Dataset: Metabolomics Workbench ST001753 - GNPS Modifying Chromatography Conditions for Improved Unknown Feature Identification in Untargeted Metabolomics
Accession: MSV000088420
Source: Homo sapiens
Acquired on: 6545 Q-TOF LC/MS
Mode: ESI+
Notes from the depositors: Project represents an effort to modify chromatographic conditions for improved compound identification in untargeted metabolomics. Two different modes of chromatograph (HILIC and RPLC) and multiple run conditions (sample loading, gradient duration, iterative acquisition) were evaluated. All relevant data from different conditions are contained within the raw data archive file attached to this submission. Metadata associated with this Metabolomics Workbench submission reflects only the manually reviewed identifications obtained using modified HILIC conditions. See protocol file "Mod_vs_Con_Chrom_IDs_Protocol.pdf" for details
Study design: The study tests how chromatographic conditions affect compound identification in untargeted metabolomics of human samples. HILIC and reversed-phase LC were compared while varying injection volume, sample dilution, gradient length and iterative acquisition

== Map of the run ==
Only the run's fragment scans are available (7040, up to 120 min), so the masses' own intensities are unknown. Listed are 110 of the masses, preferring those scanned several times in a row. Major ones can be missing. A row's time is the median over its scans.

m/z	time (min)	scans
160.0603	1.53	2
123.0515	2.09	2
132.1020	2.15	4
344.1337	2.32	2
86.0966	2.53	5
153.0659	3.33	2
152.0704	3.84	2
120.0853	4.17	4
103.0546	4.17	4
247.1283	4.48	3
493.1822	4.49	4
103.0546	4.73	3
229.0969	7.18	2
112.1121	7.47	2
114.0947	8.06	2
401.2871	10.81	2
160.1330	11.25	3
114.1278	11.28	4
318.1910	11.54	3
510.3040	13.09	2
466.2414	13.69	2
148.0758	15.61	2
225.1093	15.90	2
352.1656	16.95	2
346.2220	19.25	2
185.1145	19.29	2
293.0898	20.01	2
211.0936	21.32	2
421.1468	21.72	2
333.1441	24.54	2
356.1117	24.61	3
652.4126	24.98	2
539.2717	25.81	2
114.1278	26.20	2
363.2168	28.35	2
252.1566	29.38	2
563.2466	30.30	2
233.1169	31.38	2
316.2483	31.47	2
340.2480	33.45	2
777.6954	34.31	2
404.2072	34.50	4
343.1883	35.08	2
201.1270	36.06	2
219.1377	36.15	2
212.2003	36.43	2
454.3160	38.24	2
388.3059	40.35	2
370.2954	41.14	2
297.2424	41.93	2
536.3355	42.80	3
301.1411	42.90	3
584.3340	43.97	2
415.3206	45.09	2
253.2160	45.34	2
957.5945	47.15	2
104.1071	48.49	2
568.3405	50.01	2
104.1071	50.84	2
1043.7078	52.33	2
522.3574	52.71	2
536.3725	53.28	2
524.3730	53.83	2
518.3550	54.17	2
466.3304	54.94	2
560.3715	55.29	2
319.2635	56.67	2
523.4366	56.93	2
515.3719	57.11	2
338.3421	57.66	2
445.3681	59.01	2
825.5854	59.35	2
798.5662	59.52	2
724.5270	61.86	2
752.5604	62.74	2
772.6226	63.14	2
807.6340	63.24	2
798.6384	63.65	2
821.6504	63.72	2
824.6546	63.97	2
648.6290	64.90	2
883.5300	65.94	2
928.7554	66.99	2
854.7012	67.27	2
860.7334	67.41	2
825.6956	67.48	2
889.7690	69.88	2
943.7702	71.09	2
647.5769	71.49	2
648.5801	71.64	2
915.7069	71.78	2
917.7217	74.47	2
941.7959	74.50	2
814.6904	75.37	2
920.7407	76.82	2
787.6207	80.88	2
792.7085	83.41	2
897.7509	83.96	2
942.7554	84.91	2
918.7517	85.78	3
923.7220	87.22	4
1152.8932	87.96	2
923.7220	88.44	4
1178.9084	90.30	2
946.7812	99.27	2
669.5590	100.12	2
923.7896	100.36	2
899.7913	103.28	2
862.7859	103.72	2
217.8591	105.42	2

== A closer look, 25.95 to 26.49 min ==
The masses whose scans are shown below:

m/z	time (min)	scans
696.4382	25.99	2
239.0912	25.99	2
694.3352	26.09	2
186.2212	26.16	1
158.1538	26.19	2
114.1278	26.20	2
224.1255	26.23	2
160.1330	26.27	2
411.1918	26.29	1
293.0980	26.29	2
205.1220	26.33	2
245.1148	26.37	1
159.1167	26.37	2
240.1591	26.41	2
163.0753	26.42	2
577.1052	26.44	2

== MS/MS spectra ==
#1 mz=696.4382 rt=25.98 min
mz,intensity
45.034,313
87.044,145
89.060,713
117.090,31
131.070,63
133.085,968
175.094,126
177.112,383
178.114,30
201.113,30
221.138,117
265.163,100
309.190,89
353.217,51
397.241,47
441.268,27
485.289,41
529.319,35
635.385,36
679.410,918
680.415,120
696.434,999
Likely HO-PEG15-OH, OCCOCCOCCOCCOCCOCCOCCOCCOCCOCCOCCOCCOCCOCCOCCO (C30H62O16, [M+NH4]+). Estimated probability 0.75. Class: Organooxygen compounds.
Assigned peaks: 45.034 C2H5O+ | 87.044 C4H7O2+ | 89.060 C4H9O2+ from *CCOCCO | 131.070 C6H11O3+ | 133.085 C6H13O3+ from *CCOCCOCCO | 177.112 C8H17O4+ from *CCOCCOCCOCCO | 221.138 C10H21O5+ from *CCOCCOCCOCCOCCO | 265.163 C12H25O6+ from *CCOCCOCCOCCOCCOCCO | 309.190 C14H29O7+ from *CCOCCOCCOCCOCCOCCOCCO | 353.217 C16H33O8+ from *CCOCCOCCOCCOCCOCCOCCOCCO | 679.410 C30H63O16+ (loss of NH3) | 696.434 C30H66NO16+ precursor
Chance of each structure for C30H62O16 [M+NH4]+: 0.75 HO-PEG15-OH, OCCOCCOCCOCCOCCOCCOCCOCCOCCOCCOCCOCCOCCOCCOCCO | 0.25 none of these

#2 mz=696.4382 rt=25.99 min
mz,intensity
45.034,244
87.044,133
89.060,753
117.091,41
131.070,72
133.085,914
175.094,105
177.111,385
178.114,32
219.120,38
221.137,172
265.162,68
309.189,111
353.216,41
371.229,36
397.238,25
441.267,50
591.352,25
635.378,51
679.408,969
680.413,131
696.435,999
Likely HO-PEG15-OH, OCCOCCOCCOCCOCCOCCOCCOCCOCCOCCOCCOCCOCCOCCOCCO (C30H62O16, [M+NH4]+). Estimated probability 0.75.
Assigned peaks: 45.034 C2H5O+ | 87.044 C4H7O2+ | 89.060 C4H9O2+ from *CCOCCO | 117.091 C6H13O2+ | 131.070 C6H11O3+ | 133.085 C6H13O3+ from *CCOCCOCCO | 221.137 C10H21O5+ from *CCOCCOCCOCCOCCO | 309.189 C14H29O7+ from *CCOCCOCCOCCOCCOCCOCCO | 353.216 C16H33O8+ from *CCOCCOCCOCCOCCOCCOCCOCCO | 679.408 C30H63O16+ (loss of NH3) | 696.435 C30H66NO16+ precursor
Chance of each structure for C30H62O16 [M+NH4]+: 0.75 HO-PEG15-OH, OCCOCCOCCOCCOCCOCCOCCOCCOCCOCCOCCOCCOCCOCCOCCO | 0.25 none of these

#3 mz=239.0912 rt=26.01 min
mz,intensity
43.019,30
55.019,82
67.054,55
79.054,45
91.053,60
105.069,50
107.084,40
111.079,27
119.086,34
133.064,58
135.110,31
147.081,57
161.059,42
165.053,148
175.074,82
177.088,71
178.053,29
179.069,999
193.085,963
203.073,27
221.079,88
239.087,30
Best ion formula, uncertain: C12H15O5+. The call may need more than this one scan. Estimated probability 0.63.
Assigned peaks: 67.054 C5H7+ | 79.054 C6H7+ | 133.064 C9H9O+ | 147.081 C10H11O+ (loss of C2H4O4) | 161.059 C10H9O2+ (loss of C2H6O3) | 175.074 C11H11O2+ (loss of CH2O2 + H2O) | 179.069 C10H11O3+ (loss of C2H4O2) | 193.085 C11H13O3+ (loss of CH2O2)
Chance of each structure for C12H14O5 [M+H]+: 0.21 3-carboxy-4-methyl-5-propylene-2-furanpropanoic acid, CC=Cc1oc(CCC(=O)O)c(C(=O)O)c1C | 0.03 3,4-dimethyl-5-carboxyethyl-2-furanacrylic acid, Cc1c(C=CC(=O)O)oc(CCC(=O)O)c1C | 0.76 none of these

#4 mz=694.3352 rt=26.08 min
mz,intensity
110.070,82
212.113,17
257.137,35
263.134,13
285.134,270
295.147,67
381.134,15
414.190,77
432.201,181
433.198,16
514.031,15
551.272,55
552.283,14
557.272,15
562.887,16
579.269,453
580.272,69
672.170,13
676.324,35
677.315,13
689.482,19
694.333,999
Ion C38H44N7O6+, likely [M+H]+ of C38H43N7O6; structure open. Estimated probability 0.98.
Assigned peaks: 110.070 C5H8N3+ | 257.137 C13H21O5+ | 295.147 C23H19+ | 432.201 C24H26N5O3+ | 551.272 C29H37N5O6+• | 579.269 C33H35N6O4+ | 676.324 C38H42N7O5+ (loss of H2O) | 694.333 C38H44N7O6+ precursor

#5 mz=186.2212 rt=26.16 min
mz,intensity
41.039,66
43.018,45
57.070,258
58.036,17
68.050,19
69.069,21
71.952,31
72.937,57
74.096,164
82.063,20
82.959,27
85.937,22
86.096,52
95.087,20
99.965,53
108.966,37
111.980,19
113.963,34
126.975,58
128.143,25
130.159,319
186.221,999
Best ion formula, uncertain: C12H28N+. The call may need more than this one scan. Estimated probability 0.84.
Assigned peaks: 41.039 C3H5+ | 57.070 C4H9+ | 74.096 C4H12N+ | 86.096 C5H12N+ | 128.143 C8H18N+ (loss of C4H10) | 130.159 C8H20N+ (loss of C4H8) | 186.221 C12H28N+ precursor

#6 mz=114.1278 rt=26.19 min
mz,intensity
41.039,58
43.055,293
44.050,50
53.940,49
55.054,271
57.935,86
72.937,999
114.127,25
The ion is C7H16N+. Much of the strong signal is not assigned to this ion.

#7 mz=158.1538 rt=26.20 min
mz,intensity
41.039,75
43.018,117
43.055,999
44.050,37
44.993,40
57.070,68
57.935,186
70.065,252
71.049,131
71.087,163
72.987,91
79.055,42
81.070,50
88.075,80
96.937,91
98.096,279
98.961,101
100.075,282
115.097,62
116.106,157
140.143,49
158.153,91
Ion C9H20NO+, likely [M+H]+ of C9H19NO; structure open. Estimated probability 0.92.
Assigned peaks: 41.039 C3H5+ | 43.018 C2H3O+ | 43.055 C3H7+ | 57.070 C4H9+ | 70.065 C4H8N+ (loss of C5H12O) | 71.049 C4H7O+ (loss of C5H13N) | 79.055 C6H7+ | 81.070 C6H9+ | 88.075 C4H10NO+ (loss of C5H10) | 98.096 C6H12N+ (loss of C3H8O) | 100.075 C5H10NO+ (loss of C4H10) | 116.106 C6H14NO+ (loss of C3H6) | 140.143 C9H18N+ (loss of H2O) | 158.153 C9H20NO+ precursor

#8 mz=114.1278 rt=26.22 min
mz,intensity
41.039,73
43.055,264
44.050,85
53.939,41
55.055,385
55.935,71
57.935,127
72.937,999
The ion is C7H16N+. Much of the strong signal is not assigned to this ion.

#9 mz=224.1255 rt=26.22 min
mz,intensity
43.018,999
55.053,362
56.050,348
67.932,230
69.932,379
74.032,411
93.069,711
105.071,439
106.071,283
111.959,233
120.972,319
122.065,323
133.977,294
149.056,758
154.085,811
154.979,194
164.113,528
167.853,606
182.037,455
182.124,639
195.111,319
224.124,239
By mass alone: 93.069 C7H9+, 56.050 C3H6N+, 43.018 C2H3O+. No formula scored well. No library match.

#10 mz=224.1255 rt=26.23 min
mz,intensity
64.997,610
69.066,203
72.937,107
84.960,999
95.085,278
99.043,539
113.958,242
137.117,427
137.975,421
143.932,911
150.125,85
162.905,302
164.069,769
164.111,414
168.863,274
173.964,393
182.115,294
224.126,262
Losses from the precursor: C2H2O to 182.115. By mass alone: 95.085 C7H11+. No formula scored well. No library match.

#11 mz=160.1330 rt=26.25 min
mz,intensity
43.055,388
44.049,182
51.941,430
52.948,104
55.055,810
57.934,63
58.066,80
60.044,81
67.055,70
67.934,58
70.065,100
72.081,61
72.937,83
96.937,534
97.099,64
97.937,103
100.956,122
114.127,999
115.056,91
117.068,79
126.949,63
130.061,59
Best ion formula, uncertain: C8H18NO2+. The call may need more than this one scan. Estimated probability 0.76.
Assigned peaks: 43.055 C3H7+ | 44.049 C2H6N+ | 55.055 C4H7+ | 60.044 C2H6NO+ | 67.055 C5H7+ | 70.065 C4H8N+ (loss of C4H10O2) | 72.081 C4H10N+ (loss of C4H8O2) | 114.127 C7H16N+ (loss of CH2O2)

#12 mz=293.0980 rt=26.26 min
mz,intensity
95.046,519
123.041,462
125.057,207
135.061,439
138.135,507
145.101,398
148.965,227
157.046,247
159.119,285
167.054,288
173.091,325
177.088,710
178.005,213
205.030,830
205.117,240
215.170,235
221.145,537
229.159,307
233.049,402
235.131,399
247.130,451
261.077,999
No formula scored well. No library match.

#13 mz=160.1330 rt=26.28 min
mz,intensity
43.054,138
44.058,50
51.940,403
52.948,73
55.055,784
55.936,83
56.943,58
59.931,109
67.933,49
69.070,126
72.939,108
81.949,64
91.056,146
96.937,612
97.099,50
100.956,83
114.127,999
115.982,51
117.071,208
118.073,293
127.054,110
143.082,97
Best ion formula, uncertain: C8H18NO2+. The call may need more than this one scan. Estimated probability 0.77.
Assigned peaks: 43.054 C3H7+ | 55.055 C4H7+ | 69.070 C5H9+ (loss of C3H9NO2) | 114.127 C7H16N+ (loss of CH2O2)

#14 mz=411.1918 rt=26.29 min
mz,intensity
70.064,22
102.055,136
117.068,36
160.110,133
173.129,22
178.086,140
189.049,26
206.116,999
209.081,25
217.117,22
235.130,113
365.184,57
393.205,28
Quinaprilat, CC(NC(CCc1ccccc1)C(=O)O)C(=O)N1Cc2ccccc2CC1C(=O)O or a close isomer (C23H26N2O5, [M+H]+). Estimated probability 0.94. Class: Carboxylic acids and derivatives.
Assigned peaks: 102.055 C4H8NO2+ | 178.086 C10H12NO2+ | 206.116 C12H16NO2+ | 365.184 C22H25N2O3+ (loss of CH2O2)

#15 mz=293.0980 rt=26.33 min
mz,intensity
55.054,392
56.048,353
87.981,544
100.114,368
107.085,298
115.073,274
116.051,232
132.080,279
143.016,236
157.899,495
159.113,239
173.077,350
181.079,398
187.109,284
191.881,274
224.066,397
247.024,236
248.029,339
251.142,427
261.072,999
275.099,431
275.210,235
Losses from the precursor: CH4O to 261.072. By mass alone: 107.085 C8H11+, 55.054 C4H7+. No formula scored well. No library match.

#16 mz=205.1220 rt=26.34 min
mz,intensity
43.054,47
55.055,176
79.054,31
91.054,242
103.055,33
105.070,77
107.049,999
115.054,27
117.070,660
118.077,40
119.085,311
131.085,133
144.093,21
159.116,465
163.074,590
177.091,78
The ion is C13H17O2+. Estimated probability 1.00. Class: Phenylpropanoic acids.
Assigned peaks: 43.054 C3H7+ | 55.055 C4H7+ | 91.054 C7H7+ | 105.070 C8H9+ | 107.049 C7H7O+ (loss of C6H10O) | 117.070 C9H9+ (loss of C4H8O2) | 119.085 C9H11+ (loss of C4H6O2) | 131.085 C10H11+ (loss of C3H6O2) | 159.116 C12H15+ (loss of CH2O2) | 163.074 C10H11O2+ (loss of C3H6) | 177.091 C11H13O2+ (loss of C2H4)

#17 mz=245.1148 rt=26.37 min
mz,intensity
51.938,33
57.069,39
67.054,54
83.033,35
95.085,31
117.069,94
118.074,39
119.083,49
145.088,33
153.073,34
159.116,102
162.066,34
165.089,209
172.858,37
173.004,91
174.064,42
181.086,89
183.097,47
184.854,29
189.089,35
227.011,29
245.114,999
Best ion formula, uncertain: C13H18NaO3+.

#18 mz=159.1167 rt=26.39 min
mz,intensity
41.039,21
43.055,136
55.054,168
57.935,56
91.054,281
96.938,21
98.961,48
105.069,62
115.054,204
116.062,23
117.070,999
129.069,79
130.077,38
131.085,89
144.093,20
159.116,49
The ion is C12H15+. Estimated probability 0.99.
Assigned peaks: 43.055 C3H7+ | 55.054 C4H7+ | 91.054 C7H7+ (loss of C5H8) | 105.069 C8H9+ (loss of C4H6) | 115.054 C9H7+ (loss of C3H8) | 117.070 C9H9+ (loss of C3H6) | 129.069 C10H9+ (loss of C2H6) | 131.085 C10H11+ (loss of C2H4) | 159.116 C12H15+ precursor

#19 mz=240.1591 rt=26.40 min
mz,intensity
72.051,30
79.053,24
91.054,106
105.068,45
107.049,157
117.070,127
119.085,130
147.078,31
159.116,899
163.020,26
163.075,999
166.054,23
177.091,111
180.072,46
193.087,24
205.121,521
Level 3: C13H18O3 | [M+NH4]+ | 2-Hydroxyibuprofen or isomer | CC(C(=O)O)c1ccc(CC(C)(C)O)cc1. Class: Phenylpropanoic acids.
Assigned peaks: 91.054 C7H7+ | 107.049 C7H7O+ | 117.070 C9H9+ | 119.085 C9H11+ | 159.116 C12H15+ | 163.075 C10H11O2+ | 205.121 C13H17O2+ (loss of H2O + NH3)

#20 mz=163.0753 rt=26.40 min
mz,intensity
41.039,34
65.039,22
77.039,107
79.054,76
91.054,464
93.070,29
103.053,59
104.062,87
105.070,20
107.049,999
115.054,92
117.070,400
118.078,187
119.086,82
The ion is C10H11O2+. Estimated probability 1.00.
Assigned peaks: 77.039 C6H5+ (loss of C4H6O2) | 79.054 C6H7+ (loss of C4H4O2) | 91.054 C7H7+ (loss of C3H4O2) | 103.053 C8H7+ (loss of C2H4O2) | 107.049 C7H7O+ (loss of C3H4O) | 115.054 C9H7+ (loss of CH4O2) | 117.070 C9H9+ (loss of CH2O2) | 118.078 C9H10+• | 119.086 C9H11+ (loss of CO2)

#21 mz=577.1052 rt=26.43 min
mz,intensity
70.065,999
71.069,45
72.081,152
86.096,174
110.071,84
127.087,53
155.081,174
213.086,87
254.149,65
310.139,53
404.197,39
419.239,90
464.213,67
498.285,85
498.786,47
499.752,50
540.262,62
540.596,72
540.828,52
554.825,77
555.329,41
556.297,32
By mass alone: 155.081 C7H11N2O2+, 127.087 C6H11N2O+, 110.071 C5H8N3+, 86.096 C5H12N+, 72.081 C4H10N+, 70.065 C4H8N+. Ranked ion formulas (unconfirmed): C15H27N6O14P2+, score 0.15; C23H21N4O14+, score 0.13. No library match.

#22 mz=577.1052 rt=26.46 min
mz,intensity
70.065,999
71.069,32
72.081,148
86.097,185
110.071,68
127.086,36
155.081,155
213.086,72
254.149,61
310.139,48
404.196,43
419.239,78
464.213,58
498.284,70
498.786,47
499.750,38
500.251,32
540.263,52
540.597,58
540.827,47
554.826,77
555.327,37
By mass alone: 86.097 C5H12N+, 72.081 C4H10N+, 70.065 C4H8N+. Ranked ion formulas (unconfirmed): C23H21N4O14+, score 0.13. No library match.

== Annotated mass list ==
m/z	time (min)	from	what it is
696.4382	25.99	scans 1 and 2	likely HO-PEG15-OH, C30H62O16 [M+NH4]+, usually a lab contaminant
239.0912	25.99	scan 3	tentatively C12H15O5+
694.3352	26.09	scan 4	probably C38H43N7O6 [M+H]+
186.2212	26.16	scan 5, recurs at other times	tentatively C12H28N+ (perhaps background, or a peak's tail)
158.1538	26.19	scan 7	probably C9H19NO [M+H]+
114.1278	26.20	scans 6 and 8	probably C7H16N+ (the spectrum may be mixed)
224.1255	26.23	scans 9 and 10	unknown
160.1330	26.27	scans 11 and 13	tentatively C8H18NO2+
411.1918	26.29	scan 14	Quinaprilat or an isomer, C23H26N2O5 [M+H]+
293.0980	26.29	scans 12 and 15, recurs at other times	unknown (perhaps background, or a peak's tail)
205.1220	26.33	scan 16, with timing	probably [M+H-H2O]+ of the molecule that gives 240.1591 (tentatively 2-Hydroxyibuprofen or an isomer)
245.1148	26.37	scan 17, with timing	probably [M+Na]+ of the molecule that gives 240.1591 (tentatively 2-Hydroxyibuprofen or an isomer)
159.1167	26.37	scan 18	C12H15+
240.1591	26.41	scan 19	tentatively 2-Hydroxyibuprofen or an isomer, C13H18O3 [M+NH4]+
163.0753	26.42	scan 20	C10H11O2+
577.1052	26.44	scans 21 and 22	unknown

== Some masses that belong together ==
- At 26.41 min, 3 masses probably come from one molecule, tentatively 2-Hydroxyibuprofen or an isomer (C13H18O3): 240.1591 [M+NH4]+, 245.1148 [M+Na]+ and 205.1220 [M+H-H2O]+.